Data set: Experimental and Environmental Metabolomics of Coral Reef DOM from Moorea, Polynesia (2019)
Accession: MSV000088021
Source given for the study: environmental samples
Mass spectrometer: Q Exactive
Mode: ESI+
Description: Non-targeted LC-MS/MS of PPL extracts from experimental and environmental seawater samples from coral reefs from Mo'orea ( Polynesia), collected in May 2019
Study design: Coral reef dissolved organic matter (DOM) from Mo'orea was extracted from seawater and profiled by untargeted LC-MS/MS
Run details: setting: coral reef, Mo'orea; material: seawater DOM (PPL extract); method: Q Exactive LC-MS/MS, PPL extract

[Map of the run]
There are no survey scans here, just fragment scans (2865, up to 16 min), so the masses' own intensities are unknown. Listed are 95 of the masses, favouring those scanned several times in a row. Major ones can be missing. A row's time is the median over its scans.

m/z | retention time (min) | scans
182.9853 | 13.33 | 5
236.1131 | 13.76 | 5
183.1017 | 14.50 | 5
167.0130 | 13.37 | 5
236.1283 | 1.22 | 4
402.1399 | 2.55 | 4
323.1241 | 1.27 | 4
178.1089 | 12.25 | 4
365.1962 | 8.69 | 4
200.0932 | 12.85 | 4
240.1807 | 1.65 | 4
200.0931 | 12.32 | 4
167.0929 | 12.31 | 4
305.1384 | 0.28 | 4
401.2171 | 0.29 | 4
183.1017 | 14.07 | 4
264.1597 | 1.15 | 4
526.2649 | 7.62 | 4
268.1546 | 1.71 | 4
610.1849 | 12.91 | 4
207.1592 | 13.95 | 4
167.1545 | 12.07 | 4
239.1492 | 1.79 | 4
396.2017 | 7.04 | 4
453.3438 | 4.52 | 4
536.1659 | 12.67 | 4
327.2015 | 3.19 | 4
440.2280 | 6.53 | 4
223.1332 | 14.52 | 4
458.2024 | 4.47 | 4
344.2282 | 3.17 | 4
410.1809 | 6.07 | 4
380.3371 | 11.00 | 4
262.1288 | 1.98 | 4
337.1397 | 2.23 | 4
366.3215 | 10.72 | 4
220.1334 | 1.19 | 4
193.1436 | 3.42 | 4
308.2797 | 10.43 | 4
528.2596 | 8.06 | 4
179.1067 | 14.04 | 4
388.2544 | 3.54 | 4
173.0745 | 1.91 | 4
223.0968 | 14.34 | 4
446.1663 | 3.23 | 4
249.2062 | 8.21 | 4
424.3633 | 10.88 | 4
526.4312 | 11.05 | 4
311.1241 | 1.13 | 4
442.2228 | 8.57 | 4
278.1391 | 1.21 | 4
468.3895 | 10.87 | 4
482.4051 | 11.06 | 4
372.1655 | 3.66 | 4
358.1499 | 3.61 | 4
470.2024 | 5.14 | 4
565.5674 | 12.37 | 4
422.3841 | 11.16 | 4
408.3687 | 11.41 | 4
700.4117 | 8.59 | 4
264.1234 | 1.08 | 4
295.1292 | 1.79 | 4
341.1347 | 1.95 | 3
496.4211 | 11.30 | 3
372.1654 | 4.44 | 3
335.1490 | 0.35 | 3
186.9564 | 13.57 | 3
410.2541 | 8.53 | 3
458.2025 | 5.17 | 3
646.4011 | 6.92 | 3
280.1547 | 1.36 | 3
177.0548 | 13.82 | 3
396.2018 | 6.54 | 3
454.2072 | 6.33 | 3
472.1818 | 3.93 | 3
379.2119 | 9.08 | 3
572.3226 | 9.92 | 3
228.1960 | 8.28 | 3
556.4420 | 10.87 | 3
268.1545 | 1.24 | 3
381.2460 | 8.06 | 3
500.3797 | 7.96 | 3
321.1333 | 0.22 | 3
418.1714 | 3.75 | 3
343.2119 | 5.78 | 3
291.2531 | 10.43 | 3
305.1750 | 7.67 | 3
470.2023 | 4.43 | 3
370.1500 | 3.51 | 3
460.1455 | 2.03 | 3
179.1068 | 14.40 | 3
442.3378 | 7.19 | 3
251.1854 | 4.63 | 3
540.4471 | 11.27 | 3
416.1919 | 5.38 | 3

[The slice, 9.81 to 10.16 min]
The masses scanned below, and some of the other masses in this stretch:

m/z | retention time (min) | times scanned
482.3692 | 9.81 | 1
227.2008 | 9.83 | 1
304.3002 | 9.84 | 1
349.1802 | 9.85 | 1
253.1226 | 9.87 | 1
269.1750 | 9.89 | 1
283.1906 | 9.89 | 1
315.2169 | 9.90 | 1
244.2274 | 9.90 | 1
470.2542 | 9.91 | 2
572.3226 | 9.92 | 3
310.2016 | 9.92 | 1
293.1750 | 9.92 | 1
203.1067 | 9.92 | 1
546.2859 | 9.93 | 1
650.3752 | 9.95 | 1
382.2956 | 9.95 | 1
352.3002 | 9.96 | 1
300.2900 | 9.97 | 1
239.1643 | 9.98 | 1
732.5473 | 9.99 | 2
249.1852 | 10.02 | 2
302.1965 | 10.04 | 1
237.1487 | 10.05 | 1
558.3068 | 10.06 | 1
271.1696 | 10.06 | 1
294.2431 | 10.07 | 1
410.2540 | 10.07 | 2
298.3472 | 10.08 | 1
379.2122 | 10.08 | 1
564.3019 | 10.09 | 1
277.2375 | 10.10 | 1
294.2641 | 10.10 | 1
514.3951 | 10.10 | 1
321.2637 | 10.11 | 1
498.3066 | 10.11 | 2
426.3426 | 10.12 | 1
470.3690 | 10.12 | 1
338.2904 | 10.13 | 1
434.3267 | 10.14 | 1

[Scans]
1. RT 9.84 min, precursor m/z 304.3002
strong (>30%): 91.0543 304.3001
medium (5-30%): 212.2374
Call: Benzododecinium, CCCCCCCCCCCC[N+](C)(C)Cc1ccccc1 or a close isomer (C21H38N, [M]+). (p = 0.97). Class: Benzene and substituted derivatives.
Peaks: 91.0543 C7H7+; 212.2374 C14H30N+; 304.3001 C21H38N+ (precursor)

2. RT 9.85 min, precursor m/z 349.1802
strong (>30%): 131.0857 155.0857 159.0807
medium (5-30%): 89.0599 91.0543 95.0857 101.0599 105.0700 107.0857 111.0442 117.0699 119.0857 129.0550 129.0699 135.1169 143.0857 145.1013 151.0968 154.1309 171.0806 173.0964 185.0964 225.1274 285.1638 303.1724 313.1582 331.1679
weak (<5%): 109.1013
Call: The ion is C23H25O3+. (p = 1.00).
Peaks: 91.0543 C7H7+; 95.0857 C7H11+; 101.0599 C5H9O2+; 105.0700 C8H9+; 107.0857 C8H11+; 109.1013 C8H13+; 111.0442 C6H7O2+; 117.0699 C9H9+; 119.0857 C9H11+; 129.0550 C6H9O3+; 129.0699 C10H9+; 131.0857 C10H11+; 135.1169 C10H15+; 143.0857 C11H11+; 145.1013 C11H13+; 155.0857 C12H11+; 159.0807 C11H11O+; 171.0806 C12H11O+; 173.0964 C12H13O+; 185.0964 C13H13O+; 225.1274 C16H17O+; 285.1638 C22H21+; 313.1582 C23H21O+

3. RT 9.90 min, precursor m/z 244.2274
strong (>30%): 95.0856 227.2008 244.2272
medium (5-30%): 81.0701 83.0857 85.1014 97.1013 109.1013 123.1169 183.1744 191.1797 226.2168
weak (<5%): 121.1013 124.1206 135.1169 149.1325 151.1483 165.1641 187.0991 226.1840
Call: Tentatively N-lauroylethanolamine, CCCCCCCCCCCC(=O)NCCO or a related isomer (C14H29NO2, [M+H]+). (p = 0.51). Class: Organonitrogen compounds.
Peaks: 81.0701 C6H9+; 83.0857 C6H11+; 85.1014 C6H13+; 95.0856 C7H11+; 97.1013 C7H13+; 109.1013 C8H13+; 123.1169 C9H15+; 183.1744 C12H23O+; 191.1797 C14H23+; 226.2168 C14H28NO+; 227.2008 C14H27O2+; 244.2272 C14H30NO2+ (precursor)

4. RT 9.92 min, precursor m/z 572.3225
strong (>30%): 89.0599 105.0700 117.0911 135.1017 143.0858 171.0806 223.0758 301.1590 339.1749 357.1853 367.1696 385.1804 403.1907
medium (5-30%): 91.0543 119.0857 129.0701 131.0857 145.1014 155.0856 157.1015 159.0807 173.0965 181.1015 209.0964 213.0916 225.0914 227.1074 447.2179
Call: Ion formula probably C32H46NO8+. (p = 0.75).
Peaks: 91.0543 C7H7+; 105.0700 C8H9+; 117.0911 C6H13O2+; 119.0857 C9H11+; 129.0701 C10H9+; 131.0857 C10H11+; 135.1017 C6H15O3+; 143.0858 C11H11+; 145.1014 C11H13+; 155.0856 C12H11+; 157.1015 C12H13+; 159.0807 C11H11O+; 171.0806 C12H11O+; 173.0965 C12H13O+; 181.1015 C14H13+; 209.0964 C15H13O+; 213.0916 C14H13O2+; 223.0758 C15H11O2+; 225.0914 C15H13O2+; 227.1074 C15H15O2+; 301.1590 C22H21O+

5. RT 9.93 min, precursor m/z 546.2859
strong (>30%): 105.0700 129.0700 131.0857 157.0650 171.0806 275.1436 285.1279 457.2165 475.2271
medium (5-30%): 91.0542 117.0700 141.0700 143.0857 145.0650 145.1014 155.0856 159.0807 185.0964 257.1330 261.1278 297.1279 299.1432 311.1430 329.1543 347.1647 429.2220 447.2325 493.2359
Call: C33H40NO6+; most likely C33H36O6 as [M+NH4]+. No structure assigned. (p = 0.87).
Peaks: 91.0542 C7H7+; 105.0700 C8H9+; 117.0700 C9H9+; 129.0700 C10H9+; 131.0857 C10H11+; 141.0700 C11H9+; 143.0857 C11H11+; 145.0650 C10H9O+; 145.1014 C11H13+; 155.0856 C12H11+; 157.0650 C11H9O+; 159.0807 C11H11O+; 171.0806 C12H11O+; 185.0964 C13H13O+; 257.1330 C20H17+; 261.1278 C19H17O+; 275.1436 C20H19O+; 285.1279 C21H17O+; 297.1279 C22H17O+; 299.1432 C22H19O+; 311.1430 C23H19O+; 329.1543 C23H21O2+; 347.1647 C23H23O3+; 429.2220 C32H29O+; 447.2325 C32H31O2+; 457.2165 C33H29O2+; 475.2271 C33H31O3+

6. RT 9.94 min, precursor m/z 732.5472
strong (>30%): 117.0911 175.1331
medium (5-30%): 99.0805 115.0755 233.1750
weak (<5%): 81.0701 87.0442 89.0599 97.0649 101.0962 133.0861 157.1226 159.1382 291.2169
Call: [M+NH4]+ of C36H74O13, probably PPG (12), CC(O)COC(C)COC(C)COC(C)COC(C)COC(C)COC(C)COC(C)COC(C)COC(C)COC(C)COC(C)CO. (p = 0.89). Class: Organooxygen compounds.
Peaks: 99.0805 C6H11O+; 101.0962 C6H13O+; 115.0755 C6H11O2+; 117.0911 C6H13O2+; 157.1226 C9H17O2+; 175.1331 C9H19O3+; 233.1750 C12H25O4+
Possible structures for C36H74O13 [M+NH4]+ (probability): PPG (12), CC(O)COC(C)COC(C)COC(C)COC(C)COC(C)COC(C)COC(C)COC(C)COC(C)COC(C)COC(C)CO 0.89; not listed 0.11

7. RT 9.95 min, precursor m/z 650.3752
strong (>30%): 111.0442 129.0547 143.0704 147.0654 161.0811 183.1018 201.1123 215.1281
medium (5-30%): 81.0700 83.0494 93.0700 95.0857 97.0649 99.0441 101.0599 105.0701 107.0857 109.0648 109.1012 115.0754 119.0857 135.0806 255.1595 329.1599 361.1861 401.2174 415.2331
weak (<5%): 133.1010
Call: C31H56NO13+; most likely C31H52O13 as [M+NH4]+. No structure assigned. (p = 0.90).
Peaks: 81.0700 C6H9+; 83.0494 C5H7O+; 93.0700 C7H9+; 95.0857 C7H11+; 97.0649 C6H9O+; 99.0441 C5H7O2+; 101.0599 C5H9O2+; 105.0701 C8H9+; 107.0857 C8H11+; 109.0648 C7H9O+; 109.1012 C8H13+; 111.0442 C6H7O2+; 115.0754 C6H11O2+; 119.0857 C9H11+; 129.0547 C6H9O3+; 133.1010 C10H13+; 135.0806 C9H11O+; 143.0704 C7H11O3+; 147.0654 C6H11O4+; 161.0811 C7H13O4+; 183.1018 C10H15O3+; 201.1123 C10H17O4+; 215.1281 C11H19O4+; 255.1595 C14H23O4+; 329.1599 C16H25O7+; 361.1861 C17H29O8+; 401.2174 C20H33O8+; 415.2331 C21H35O8+

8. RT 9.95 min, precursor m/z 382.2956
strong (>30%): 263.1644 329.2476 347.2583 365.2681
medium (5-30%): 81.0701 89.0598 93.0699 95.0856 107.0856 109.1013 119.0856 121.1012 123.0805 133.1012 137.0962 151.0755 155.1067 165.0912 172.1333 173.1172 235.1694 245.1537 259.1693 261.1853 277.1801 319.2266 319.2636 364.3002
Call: Losses from the precursor: NH3 to 365.2681, H2O + NH3 to 347.2583. Tentative formulas, best first: C22H40NO4+, score 0.88. Assuming C22H40NO4+: fragment formulas: 365.2681 C22H37O4+, 347.2583 C22H35O3+, 329.2476 C22H33O2+, 319.2636 C21H35O2+, 319.2266 C20H31O3+, 235.1694 C15H23O2+, 173.1172 C9H17O3+, 172.1333 C9H18NO2+, 165.0912 C10H13O2+, 155.1067 C9H15O2+, 151.0755 C9H11O2+, 137.0962 C9H13O+, 133.1012 C10H13+, 123.0805 C8H11O+, 121.1012 C9H13+, 119.0856 C9H11+, 109.1013 C8H13+, 107.0856 C8H11+, 95.0856 C7H11+, 93.0699 C7H9+, 81.0701 C6H9+. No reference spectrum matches.

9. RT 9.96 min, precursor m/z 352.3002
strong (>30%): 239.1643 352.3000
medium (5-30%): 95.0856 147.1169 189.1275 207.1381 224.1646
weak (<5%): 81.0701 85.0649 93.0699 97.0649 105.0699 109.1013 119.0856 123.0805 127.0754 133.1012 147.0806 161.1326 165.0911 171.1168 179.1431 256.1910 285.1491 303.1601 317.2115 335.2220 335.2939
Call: By mass alone: 171.1168 C13H15+, 161.1326 C12H17+, 147.1169 C11H15+, 127.0754 C7H11O2+, 119.0856 C9H11+, 105.0699 C8H9+, 95.0856 C7H11+, 93.0699 C7H9+, 81.0701 C6H9+. Formula: undetermined. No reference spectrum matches.

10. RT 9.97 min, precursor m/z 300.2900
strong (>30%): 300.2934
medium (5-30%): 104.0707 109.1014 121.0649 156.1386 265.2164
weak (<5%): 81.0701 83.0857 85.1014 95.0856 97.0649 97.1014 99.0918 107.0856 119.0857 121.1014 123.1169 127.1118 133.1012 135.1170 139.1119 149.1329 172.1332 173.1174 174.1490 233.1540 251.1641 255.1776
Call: By mass alone: 174.1490 C9H20NO2+, 172.1332 C9H18NO2+, 156.1386 C9H18NO+, 127.1118 C8H15O+, 104.0707 C4H10NO2+, 99.0918 C5H11N2+, 97.1014 C7H13+, 97.0649 C6H9O+, 95.0856 C7H11+, 85.1014 C6H13+, 83.0857 C6H11+, 81.0701 C6H9+. Formula: undetermined. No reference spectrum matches.

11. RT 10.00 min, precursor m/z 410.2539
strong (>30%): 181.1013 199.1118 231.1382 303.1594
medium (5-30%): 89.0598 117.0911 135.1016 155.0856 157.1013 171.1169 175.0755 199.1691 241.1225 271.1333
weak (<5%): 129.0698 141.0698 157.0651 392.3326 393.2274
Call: C22H36NO6+; most likely C22H32O6 as [M+NH4]+. No structure assigned. (p = 0.89).
Peaks: 117.0911 C6H13O2+; 135.1016 C6H15O3+; 155.0856 C12H11+; 157.1013 C12H13+; 171.1169 C13H15+; 175.0755 C11H11O2+; 181.1013 C14H13+; 199.1118 C14H15O+; 199.1691 C12H23O2+; 231.1382 C15H19O2+; 393.2274 C22H33O6+

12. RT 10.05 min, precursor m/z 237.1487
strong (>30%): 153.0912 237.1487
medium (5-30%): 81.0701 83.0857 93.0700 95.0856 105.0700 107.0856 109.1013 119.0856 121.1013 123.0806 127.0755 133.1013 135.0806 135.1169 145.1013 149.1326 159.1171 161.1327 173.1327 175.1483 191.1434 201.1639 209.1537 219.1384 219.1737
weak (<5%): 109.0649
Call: C14H21O3+; most likely C14H20O3 as [M+H]+. No structure assigned. (p = 0.71).
Peaks: 81.0701 C6H9+; 83.0857 C6H11+; 93.0700 C7H9+; 95.0856 C7H11+; 105.0700 C8H9+; 107.0856 C8H11+; 109.0649 C7H9O+; 109.1013 C8H13+; 119.0856 C9H11+; 121.1013 C9H13+; 123.0806 C8H11O+; 127.0755 C7H11O2+; 133.1013 C10H13+; 135.0806 C9H11O+; 135.1169 C10H15+; 145.1013 C11H13+; 149.1326 C11H17+; 153.0912 C9H13O2+; 159.1171 C12H15+; 161.1327 C12H17+; 173.1327 C13H17+; 175.1483 C13H19+; 191.1434 C13H19O+; 209.1537 C13H21O2+; 219.1384 C14H19O2+; 237.1487 C14H21O3+ (precursor)

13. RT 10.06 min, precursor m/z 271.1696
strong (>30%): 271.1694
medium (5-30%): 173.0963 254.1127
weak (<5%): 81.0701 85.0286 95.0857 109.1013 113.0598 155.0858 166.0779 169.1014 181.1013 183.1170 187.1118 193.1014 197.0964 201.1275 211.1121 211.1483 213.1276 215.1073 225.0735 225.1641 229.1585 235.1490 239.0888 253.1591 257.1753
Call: The ion is C18H23O2+.

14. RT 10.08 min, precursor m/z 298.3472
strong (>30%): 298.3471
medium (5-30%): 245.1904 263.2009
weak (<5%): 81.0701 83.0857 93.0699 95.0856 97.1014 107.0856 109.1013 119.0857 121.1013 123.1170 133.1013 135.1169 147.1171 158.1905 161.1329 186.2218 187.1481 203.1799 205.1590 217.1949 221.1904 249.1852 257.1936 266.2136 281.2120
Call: The ion is C20H44N+. A better scan would help confirm this.

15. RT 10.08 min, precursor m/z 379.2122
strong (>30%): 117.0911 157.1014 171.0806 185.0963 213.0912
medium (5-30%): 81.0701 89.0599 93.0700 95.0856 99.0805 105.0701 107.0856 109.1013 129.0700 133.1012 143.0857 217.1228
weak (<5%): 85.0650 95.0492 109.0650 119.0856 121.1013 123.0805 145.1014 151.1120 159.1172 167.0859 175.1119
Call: Ion formula probably C21H31O6+. (p = 0.57).
Peaks: 81.0701 C6H9+; 93.0700 C7H9+; 95.0856 C7H11+; 99.0805 C6H11O+; 105.0701 C8H9+; 107.0856 C8H11+; 109.1013 C8H13+; 117.0911 C6H13O2+; 119.0856 C9H11+; 121.1013 C9H13+; 129.0700 C10H9+; 133.1012 C10H13+; 143.0857 C11H11+; 157.1014 C12H13+; 171.0806 C12H11O+; 185.0963 C13H13O+; 217.1228 C14H17O2+

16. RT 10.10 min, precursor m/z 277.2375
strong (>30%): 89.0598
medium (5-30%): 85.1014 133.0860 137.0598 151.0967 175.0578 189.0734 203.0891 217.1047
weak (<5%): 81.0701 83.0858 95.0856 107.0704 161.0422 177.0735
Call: [M+H]+ of C15H32O4, probably 2-[2-(2-nonoxyethoxy)ethoxy]ethanol, CCCCCCCCCOCCOCCOCCO. (p = 0.71). Class: Organooxygen compounds.
Peaks: 83.0858 C6H11+; 85.1014 C6H13+ from *CCCCCC; 107.0704 C4H11O3+ from *OCCOCCO; 151.0967 C6H15O4+ from *OCCOCCOCCO
Possible structures for C15H32O4 [M+H]+ (probability): 2-[2-(2-nonoxyethoxy)ethoxy]ethanol, CCCCCCCCCOCCOCCOCCO 0.71; 2-[2-[2-(2-methyloctoxy)ethoxy]ethoxy]ethanol, CCCCCCC(C)COCCOCCOCCO 0.03; not listed 0.26

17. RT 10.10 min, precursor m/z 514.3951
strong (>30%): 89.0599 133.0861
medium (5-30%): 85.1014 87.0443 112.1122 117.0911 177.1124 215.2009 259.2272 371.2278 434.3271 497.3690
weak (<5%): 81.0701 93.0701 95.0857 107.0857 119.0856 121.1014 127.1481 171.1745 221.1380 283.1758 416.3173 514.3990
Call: Tentatively CCCCCCCCCOCCOCCOCCOCCOCCOCCOCCOCCO (C25H52O9, [M+NH4]+). (p = 0.63). Class: Organooxygen compounds.
Peaks: 85.1014 C6H13+; 87.0443 C4H7O2+; 89.0599 C4H9O2+; 117.0911 C6H13O2+; 133.0861 C6H13O3+; 177.1124 C8H17O4+; 215.2009 C13H27O2+; 259.2272 C15H31O3+; 371.2278 C16H35O9+; 497.3690 C25H53O9+; 514.3990 C25H56NO9+ (precursor)
Possible structures for C25H52O9 [M+NH4]+ (probability): CCCCCCCCCOCCOCCOCCOCCOCCOCCOCCOCCO 0.63; not listed 0.37

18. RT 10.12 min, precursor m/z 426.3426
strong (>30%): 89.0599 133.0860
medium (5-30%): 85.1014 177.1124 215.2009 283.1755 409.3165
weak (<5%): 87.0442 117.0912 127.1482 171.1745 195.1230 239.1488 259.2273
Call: Tentatively CCCCCCCCCOCCOCCOCCOCCOCCOCCO (C21H44O7, [M+NH4]+). (p = 0.66). Class: Organooxygen compounds.
Peaks: 85.1014 C6H13+; 89.0599 C4H9O2+; 133.0860 C6H13O3+; 177.1124 C8H17O4+; 215.2009 C13H27O2+; 283.1755 C12H27O7+; 409.3165 C21H45O7+
Possible structures for C21H44O7 [M+NH4]+ (probability): CCCCCCCCCOCCOCCOCCOCCOCCOCCO 0.66; not listed 0.34

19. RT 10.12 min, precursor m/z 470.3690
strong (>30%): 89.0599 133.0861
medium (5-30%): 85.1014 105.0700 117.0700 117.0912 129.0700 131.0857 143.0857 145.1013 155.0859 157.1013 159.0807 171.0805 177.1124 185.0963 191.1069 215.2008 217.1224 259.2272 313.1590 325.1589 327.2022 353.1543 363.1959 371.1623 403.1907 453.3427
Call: C23H52NO8+; most likely C23H48O8 as [M+NH4]+. No structure assigned. (p = 0.92). Class: Organooxygen compounds.
Peaks: 85.1014 C6H13+; 89.0599 C4H9O2+; 105.0700 C8H9+; 117.0700 C9H9+; 117.0912 C6H13O2+; 129.0700 C10H9+; 131.0857 C10H11+; 133.0861 C6H13O3+; 143.0857 C11H11+; 145.1013 C11H13+; 155.0859 C12H11+; 157.1013 C12H13+; 159.0807 C11H11O+; 171.0805 C12H11O+; 177.1124 C8H17O4+; 185.0963 C13H13O+; 191.1069 C12H15O2+; 215.2008 C13H27O2+; 217.1224 C14H17O2+; 327.2022 C14H31O8+; 453.3427 C23H49O8+
Possible structures for C23H48O8 [M+NH4]+ (probability): CCCCCCCCCOCCOCCOCCOCCOCCOCCOCCO 0.26; not listed 0.74

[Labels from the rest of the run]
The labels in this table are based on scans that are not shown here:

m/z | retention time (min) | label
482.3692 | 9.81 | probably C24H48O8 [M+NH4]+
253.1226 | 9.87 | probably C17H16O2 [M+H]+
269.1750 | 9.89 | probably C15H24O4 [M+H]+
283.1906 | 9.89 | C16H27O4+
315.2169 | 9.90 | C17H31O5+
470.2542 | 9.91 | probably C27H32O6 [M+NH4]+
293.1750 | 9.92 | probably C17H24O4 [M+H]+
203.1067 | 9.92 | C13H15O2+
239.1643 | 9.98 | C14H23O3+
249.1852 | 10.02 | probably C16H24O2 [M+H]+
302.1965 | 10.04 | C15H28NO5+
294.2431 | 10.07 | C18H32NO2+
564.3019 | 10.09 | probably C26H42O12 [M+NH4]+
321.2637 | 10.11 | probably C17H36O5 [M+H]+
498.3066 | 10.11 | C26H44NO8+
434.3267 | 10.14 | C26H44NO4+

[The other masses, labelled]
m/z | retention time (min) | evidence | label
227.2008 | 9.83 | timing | probably [M+H-NH3]+ of the molecule that gives 244.2274 (tentatively N-lauroylethanolamine or an isomer)
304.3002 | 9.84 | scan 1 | Benzododecinium or an isomer, C21H38N [M]+, usually a lab contaminant
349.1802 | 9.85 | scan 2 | C23H25O3+
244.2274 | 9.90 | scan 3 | tentatively N-lauroylethanolamine or an isomer, C14H29NO2 [M+H]+
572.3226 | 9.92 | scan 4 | tentatively C32H46NO8+
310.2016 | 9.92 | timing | probably [M+NH4]+ of the molecule that gives 293.1750 (C17H24O4)
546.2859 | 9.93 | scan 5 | probably C33H36O6 [M+NH4]+
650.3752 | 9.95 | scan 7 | probably C31H52O13 [M+NH4]+
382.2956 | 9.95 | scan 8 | unknown
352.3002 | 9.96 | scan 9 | unknown
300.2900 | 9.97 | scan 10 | unknown
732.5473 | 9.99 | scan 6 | likely PPG (12), C36H74O13 [M+NH4]+, usually a lab contaminant
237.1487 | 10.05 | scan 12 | probably C14H20O3 [M+H]+
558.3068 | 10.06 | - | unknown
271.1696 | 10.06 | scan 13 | probably C18H23O2+
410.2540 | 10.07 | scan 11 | probably C22H32O6 [M+NH4]+
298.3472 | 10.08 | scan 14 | probably C20H44N+
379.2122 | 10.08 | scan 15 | tentatively C21H31O6+
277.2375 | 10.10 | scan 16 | likely 2-[2-(2-nonoxyethoxy)ethoxy]ethanol, C15H32O4 [M+H]+, usually a lab contaminant
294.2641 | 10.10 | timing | probably [M+NH4]+ of the molecule that gives 277.2375 (likely 2-[2-(2-nonoxyethoxy)ethoxy]ethanol), usually a lab contaminant
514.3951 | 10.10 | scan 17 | tentatively CCCCCCCCCOCCOCCOCCOCCOCCOCCOCCOCCO, C25H52O9 [M+NH4]+, usually a lab contaminant
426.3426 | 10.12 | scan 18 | tentatively CCCCCCCCCOCCOCCOCCOCCOCCOCCO, C21H44O7 [M+NH4]+, usually a lab contaminant
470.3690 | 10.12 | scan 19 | probably C23H48O8 [M+NH4]+, in a PEG-type series, so probably a contaminant
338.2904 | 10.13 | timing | probably [M+NH4]+ of the molecule that gives 321.2637 (C17H36O5)

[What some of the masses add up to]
- At 9.90 min, 2 masses probably come from one molecule, tentatively N-lauroylethanolamine or an isomer (C14H29NO2): 244.2274 [M+H]+ and 227.2008 [M+H-NH3]+.
- At 9.92 min, 2 masses probably come from one molecule, C17H24O4: 293.1750 [M+H]+ and 310.2016 [M+NH4]+.
- At 10.10 min, 2 masses probably come from one molecule, likely 2-[2-(2-nonoxyethoxy)ethoxy]ethanol (C15H32O4), usually a lab contaminant: 277.2375 [M+H]+ and 294.2641 [M+NH4]+.
- At 10.11 min, 2 masses probably come from one molecule, C17H36O5: 321.2637 [M+H]+ and 338.2904 [M+NH4]+.